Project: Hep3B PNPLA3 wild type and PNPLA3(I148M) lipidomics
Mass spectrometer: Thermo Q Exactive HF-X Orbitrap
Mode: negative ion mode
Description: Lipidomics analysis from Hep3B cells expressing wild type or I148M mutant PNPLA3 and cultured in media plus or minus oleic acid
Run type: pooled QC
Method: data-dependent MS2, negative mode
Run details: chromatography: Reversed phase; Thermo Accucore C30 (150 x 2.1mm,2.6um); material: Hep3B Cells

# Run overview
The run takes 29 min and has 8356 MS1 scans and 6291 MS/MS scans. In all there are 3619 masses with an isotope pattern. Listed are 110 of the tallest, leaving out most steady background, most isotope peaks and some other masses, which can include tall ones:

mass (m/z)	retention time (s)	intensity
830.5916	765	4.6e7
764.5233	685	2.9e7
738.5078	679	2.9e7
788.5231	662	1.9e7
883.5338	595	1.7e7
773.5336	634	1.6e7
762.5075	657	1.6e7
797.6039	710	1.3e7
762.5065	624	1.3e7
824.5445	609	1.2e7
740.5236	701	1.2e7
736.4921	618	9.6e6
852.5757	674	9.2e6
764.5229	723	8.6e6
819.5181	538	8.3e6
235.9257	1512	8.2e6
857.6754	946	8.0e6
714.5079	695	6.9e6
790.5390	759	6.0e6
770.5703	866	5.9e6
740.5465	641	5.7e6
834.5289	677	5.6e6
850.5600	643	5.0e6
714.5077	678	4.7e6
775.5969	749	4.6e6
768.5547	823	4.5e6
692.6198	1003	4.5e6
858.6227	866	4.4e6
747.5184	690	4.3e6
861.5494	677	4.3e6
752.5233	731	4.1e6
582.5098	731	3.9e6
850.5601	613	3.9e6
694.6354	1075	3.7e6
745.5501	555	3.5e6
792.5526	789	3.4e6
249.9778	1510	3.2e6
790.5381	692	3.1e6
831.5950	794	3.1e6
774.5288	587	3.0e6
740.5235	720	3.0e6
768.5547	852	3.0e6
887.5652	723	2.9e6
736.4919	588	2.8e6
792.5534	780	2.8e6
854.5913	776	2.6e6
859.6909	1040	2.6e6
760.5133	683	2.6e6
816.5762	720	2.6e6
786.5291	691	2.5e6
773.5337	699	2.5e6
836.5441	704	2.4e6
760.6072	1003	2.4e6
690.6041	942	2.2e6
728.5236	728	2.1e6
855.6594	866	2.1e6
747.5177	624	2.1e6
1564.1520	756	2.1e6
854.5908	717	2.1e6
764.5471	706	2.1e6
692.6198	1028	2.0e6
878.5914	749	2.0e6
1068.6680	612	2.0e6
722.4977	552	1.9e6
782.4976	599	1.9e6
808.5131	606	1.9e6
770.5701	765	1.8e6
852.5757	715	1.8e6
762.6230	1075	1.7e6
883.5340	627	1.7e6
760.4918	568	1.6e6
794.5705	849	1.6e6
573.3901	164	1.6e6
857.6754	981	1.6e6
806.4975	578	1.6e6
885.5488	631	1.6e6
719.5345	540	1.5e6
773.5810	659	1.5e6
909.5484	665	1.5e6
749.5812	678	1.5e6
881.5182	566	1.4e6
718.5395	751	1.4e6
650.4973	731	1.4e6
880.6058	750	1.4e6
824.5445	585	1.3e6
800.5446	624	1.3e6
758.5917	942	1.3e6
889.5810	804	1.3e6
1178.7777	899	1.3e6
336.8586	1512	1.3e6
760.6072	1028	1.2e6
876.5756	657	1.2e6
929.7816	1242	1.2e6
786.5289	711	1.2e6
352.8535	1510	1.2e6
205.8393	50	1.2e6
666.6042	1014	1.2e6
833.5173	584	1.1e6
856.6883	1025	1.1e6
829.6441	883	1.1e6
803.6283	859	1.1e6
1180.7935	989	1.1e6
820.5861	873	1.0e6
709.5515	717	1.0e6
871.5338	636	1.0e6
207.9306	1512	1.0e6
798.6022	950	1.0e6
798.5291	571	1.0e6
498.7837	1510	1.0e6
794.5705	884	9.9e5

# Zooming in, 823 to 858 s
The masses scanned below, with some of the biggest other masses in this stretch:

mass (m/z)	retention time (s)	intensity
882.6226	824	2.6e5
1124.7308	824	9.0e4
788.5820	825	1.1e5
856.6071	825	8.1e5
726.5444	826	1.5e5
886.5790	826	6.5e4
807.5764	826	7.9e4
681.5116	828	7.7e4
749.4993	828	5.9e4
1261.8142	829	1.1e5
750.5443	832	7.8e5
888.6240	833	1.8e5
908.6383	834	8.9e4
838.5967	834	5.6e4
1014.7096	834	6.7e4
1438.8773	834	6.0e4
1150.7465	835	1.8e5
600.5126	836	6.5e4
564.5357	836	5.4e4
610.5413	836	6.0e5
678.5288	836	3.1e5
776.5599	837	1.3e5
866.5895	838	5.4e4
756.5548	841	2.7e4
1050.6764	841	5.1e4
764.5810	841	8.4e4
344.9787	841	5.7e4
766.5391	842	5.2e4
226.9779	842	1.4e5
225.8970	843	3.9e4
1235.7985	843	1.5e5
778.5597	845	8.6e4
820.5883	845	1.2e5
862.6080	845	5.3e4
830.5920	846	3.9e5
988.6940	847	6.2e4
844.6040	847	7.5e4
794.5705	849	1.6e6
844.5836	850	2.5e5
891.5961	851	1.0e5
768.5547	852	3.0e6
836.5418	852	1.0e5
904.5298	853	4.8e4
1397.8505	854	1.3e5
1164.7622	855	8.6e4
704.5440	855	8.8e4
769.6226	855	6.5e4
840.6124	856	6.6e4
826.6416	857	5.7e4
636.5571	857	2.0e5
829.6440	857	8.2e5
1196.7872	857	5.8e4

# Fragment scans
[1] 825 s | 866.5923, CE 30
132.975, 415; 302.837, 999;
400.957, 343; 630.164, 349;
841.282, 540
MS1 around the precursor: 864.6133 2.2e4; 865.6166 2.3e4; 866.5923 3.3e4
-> Best ion formula, uncertain: C46H86NNaO10P-. This ion alone may not settle the call. Much of the strong signal is not assigned to this ion.

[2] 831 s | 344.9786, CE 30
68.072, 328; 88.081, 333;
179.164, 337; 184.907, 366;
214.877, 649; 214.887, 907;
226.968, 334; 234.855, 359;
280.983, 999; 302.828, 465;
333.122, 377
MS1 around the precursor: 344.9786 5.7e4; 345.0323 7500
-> Likely inorganic or metal-containing ion.

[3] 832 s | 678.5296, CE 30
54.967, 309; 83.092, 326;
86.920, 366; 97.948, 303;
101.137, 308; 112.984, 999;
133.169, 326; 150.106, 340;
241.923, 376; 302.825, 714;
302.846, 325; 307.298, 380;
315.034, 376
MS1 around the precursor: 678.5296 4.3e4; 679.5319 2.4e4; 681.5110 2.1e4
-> Best ion formula, uncertain: C38H71F3NO5-. This ion alone may not settle the call. Much of the strong signal is not assigned to this ion.

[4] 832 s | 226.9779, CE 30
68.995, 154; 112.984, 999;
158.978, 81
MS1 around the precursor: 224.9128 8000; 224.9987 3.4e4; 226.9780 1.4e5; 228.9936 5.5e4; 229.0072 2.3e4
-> Likely inorganic or metal-containing ion. This scan alone may not settle the call.

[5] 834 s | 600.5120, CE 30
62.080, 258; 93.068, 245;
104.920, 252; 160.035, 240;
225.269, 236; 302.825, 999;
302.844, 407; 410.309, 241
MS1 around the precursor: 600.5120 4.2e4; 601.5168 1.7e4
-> Best ion formula, uncertain: C36H71ClNO3-. This ion alone may not settle the call. Much of the strong signal is not assigned to this ion.

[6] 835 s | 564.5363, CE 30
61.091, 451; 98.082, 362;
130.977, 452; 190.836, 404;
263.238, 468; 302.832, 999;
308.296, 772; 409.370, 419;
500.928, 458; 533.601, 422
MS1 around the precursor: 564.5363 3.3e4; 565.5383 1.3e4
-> Comes out with scan 5, and together they fit one molecule, C36H71NO3, as [M+Cl]- there and [M-H]- here. That would make the ion C36H70NO3-.

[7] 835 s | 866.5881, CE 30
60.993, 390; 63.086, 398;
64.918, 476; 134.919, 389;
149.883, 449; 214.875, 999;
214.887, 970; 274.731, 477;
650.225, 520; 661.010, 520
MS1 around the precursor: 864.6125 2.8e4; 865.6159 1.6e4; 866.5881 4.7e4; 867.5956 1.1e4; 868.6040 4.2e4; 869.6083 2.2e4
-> Best ion formula, uncertain: C46H86NNaO10P-. This ion alone may not settle the call. Much of the strong signal is not assigned to this ion.

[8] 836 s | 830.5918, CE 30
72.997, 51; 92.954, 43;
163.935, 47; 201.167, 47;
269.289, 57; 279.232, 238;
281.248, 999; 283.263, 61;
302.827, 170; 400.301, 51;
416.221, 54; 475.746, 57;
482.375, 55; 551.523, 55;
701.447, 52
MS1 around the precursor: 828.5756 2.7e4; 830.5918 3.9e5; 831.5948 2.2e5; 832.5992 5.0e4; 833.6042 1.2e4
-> Probably PC 36:2, C44H84NO8P, as [M+HCOO]-.
Assigned peaks:
  416.221 C20H35NO6P-
  400.301 C29H38N-
  283.263 C18H35O2-
  281.248 C18H33O2-
  279.232 C18H31O2-

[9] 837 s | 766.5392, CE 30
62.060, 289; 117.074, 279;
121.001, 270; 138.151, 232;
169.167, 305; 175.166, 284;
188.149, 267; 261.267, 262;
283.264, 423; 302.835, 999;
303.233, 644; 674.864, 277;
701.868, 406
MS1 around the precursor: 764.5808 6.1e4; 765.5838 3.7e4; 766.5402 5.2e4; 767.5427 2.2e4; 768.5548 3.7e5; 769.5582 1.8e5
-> Best ion formula, uncertain: C43H77NO8P-. Much of the strong signal is not assigned to this ion.

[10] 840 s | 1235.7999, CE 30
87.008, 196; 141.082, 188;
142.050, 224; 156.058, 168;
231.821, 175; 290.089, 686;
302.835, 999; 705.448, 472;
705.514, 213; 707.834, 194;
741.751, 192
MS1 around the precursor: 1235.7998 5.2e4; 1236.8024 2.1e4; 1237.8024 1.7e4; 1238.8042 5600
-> Likely formula C63H116N2O21 ([M-H]-, ion C63H115N2O21-). Much of the strong signal is not assigned to this ion.

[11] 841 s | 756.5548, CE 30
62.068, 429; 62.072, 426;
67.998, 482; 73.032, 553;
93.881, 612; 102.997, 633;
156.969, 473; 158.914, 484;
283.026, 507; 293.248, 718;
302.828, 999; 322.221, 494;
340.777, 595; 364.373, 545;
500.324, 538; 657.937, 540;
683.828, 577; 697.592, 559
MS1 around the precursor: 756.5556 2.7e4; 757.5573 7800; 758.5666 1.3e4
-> Best ion formula, uncertain: C42H79NO8P-. This scan alone may not settle the call. Much of the strong signal is not assigned to this ion.

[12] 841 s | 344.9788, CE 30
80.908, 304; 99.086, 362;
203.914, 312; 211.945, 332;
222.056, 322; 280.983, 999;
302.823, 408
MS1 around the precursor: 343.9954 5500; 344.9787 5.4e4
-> Likely inorganic or metal-containing ion.

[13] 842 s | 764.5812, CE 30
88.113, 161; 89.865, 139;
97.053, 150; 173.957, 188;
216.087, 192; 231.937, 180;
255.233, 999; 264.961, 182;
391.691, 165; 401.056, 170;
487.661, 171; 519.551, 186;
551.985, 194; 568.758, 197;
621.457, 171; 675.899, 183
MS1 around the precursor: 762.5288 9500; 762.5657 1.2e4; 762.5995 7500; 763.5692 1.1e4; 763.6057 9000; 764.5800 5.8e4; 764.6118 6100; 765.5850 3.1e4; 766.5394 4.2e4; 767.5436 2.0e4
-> Tentatively the lipid PC O-32:0 (C40H82NO7P, [M+HCOO]-).
Assigned peaks:
  519.551 C36H71O-
  255.233 C16H31O2-
  216.087 C9H14NO5-
  88.113 C5H14N-

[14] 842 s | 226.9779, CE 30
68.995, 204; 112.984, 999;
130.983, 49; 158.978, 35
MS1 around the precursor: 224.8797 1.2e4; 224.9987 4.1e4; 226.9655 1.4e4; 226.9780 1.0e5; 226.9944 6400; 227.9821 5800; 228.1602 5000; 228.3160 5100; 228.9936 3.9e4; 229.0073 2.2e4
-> Likely inorganic or metal-containing ion.

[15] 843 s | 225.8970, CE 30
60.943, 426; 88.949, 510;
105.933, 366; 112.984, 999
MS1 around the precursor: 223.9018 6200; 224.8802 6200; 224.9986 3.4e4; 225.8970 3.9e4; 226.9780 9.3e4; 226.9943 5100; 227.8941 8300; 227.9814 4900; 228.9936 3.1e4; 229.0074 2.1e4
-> Likely inorganic or metal-containing ion.

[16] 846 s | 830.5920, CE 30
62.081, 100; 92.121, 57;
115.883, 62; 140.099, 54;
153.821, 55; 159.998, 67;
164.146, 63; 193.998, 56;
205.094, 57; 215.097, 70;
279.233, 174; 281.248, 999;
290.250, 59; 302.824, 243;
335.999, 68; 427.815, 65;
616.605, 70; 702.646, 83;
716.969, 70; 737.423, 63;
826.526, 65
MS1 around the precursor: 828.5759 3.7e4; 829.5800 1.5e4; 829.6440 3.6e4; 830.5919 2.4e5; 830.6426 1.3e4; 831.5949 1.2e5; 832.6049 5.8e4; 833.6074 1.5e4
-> Probably PC 36:2, C44H84NO8P, as [M+HCOO]-.
Assigned peaks:
  281.248 C18H33O2-
  279.233 C18H31O2-

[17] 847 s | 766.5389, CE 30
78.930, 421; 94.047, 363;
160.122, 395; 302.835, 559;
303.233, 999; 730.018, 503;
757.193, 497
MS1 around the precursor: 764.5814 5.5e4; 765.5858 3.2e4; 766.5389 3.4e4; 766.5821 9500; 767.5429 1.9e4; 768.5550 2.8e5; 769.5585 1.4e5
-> Likely formula C43H78NO8P ([M-H]-, ion C43H77NO8P-). Much of the strong signal is not assigned to this ion.

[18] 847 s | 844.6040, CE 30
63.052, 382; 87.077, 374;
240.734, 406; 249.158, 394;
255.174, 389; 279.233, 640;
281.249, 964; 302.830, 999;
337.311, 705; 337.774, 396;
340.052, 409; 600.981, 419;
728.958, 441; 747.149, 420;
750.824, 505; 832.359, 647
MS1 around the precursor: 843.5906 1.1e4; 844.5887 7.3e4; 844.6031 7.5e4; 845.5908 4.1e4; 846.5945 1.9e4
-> Best ion formula, uncertain: C46H87NO10P-. This scan alone may not settle the call. Much of the strong signal is not assigned to this ion.

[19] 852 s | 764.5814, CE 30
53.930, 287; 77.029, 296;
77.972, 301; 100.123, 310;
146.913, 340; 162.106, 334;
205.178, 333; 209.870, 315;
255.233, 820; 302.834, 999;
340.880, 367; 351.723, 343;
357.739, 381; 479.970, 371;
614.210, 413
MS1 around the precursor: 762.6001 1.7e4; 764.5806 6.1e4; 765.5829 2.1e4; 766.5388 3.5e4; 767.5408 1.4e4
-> Best ion formula, uncertain: C41H83NO9P-. Much of the strong signal is not assigned to this ion.

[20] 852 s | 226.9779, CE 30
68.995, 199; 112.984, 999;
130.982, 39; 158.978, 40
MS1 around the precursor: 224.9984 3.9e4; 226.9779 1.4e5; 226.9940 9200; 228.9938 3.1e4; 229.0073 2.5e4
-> Likely inorganic or metal-containing ion. This scan alone may not settle the call.

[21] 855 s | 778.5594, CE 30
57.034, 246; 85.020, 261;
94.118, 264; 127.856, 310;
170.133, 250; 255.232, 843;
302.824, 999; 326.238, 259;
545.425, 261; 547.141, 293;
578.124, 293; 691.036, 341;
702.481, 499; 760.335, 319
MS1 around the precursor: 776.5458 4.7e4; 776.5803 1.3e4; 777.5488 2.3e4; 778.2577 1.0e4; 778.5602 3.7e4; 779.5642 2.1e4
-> Best ion formula, uncertain: C41H81NO10P-. Much of the strong signal is not assigned to this ion.

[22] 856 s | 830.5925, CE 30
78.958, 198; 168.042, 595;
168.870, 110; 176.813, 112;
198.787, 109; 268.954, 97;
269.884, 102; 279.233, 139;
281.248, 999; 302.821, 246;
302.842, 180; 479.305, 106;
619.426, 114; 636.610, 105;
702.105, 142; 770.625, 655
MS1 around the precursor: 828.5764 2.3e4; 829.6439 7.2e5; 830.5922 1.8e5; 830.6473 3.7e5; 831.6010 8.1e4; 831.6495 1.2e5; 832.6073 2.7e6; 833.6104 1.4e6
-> Probably PC 36:2, C44H84NO8P, as [M+HCOO]-. This scan alone may not settle the call. The spectrum may be mixed.
Assigned peaks:
  636.610 C44H78NO-
  281.248 C18H33O2-
  279.233 C18H31O2-
  168.042 C4H11NO4P-
  78.958 O3P-

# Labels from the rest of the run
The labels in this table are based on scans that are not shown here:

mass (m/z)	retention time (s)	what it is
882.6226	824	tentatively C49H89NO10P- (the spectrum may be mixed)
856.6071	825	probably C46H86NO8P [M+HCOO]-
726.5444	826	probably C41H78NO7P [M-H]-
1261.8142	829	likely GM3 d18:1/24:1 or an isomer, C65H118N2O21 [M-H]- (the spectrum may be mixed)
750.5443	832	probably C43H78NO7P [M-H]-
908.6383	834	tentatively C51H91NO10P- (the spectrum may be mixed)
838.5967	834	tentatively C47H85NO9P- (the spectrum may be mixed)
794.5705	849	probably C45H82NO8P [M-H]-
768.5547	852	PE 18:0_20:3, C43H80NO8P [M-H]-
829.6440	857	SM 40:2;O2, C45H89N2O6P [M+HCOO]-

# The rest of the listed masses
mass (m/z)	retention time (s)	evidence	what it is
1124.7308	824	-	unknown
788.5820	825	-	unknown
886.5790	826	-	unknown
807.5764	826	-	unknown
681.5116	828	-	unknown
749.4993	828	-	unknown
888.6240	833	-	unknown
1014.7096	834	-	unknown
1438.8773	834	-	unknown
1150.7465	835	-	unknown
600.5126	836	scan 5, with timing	probably [M+Cl]- of the molecule that gives 564.5357 (C36H71NO3)
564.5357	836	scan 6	probably C36H71NO3 [M-H]- (the spectrum may be mixed)
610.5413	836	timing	probably [M+HCOO]- of the molecule that gives 564.5357 (C36H71NO3)
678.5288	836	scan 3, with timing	probably [M+CF3COO]- of the molecule that gives 564.5357 (C36H71NO3)
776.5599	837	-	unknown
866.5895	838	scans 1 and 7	tentatively C46H86NNaO10P- (the spectrum may be mixed)
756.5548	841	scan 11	tentatively C42H79NO8P- (the spectrum may be mixed)
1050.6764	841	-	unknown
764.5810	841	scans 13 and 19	tentatively PC O-32:0, C40H82NO7P [M+HCOO]-
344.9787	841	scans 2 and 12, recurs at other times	probably an inorganic or metal-containing ion (perhaps background, or a peak's tail)
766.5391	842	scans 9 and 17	probably C43H78NO8P [M-H]- (the spectrum may be mixed)
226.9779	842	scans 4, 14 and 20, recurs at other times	probably an inorganic or metal-containing ion (perhaps background, or a peak's tail)
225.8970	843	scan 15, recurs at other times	probably an inorganic or metal-containing ion (perhaps background, or a peak's tail)
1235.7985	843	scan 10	probably C63H116N2O21 [M-H]- (the spectrum may be mixed)
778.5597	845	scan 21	tentatively C41H81NO10P- (the spectrum may be mixed)
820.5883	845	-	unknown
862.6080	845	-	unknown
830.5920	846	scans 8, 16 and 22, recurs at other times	likely PC 36:2, C44H84NO8P [M+HCOO]- (perhaps background, or a peak's tail)
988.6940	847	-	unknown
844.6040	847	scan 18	tentatively C46H87NO10P- (the spectrum may be mixed)
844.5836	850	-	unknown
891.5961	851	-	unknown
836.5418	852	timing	probably [M-H+HCOONa]- of the molecule that gives 768.5547 (PE 18:0_20:3)
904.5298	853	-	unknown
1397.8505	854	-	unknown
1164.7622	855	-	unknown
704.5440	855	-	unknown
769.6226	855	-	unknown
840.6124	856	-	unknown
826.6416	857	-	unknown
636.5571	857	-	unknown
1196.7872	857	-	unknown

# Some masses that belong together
- At 836 s, 4 masses probably come from one molecule, C36H71NO3: 564.5357 [M-H]-, 610.5413 [M+HCOO]-, 600.5126 [M+Cl]- and 678.5288 [M+CF3COO]-.
- At 852 s, 2 masses probably come from one molecule, PE 18:0_20:3 (C43H80NO8P): 768.5547 [M-H]- and 836.5418 [M-H+HCOONa]-.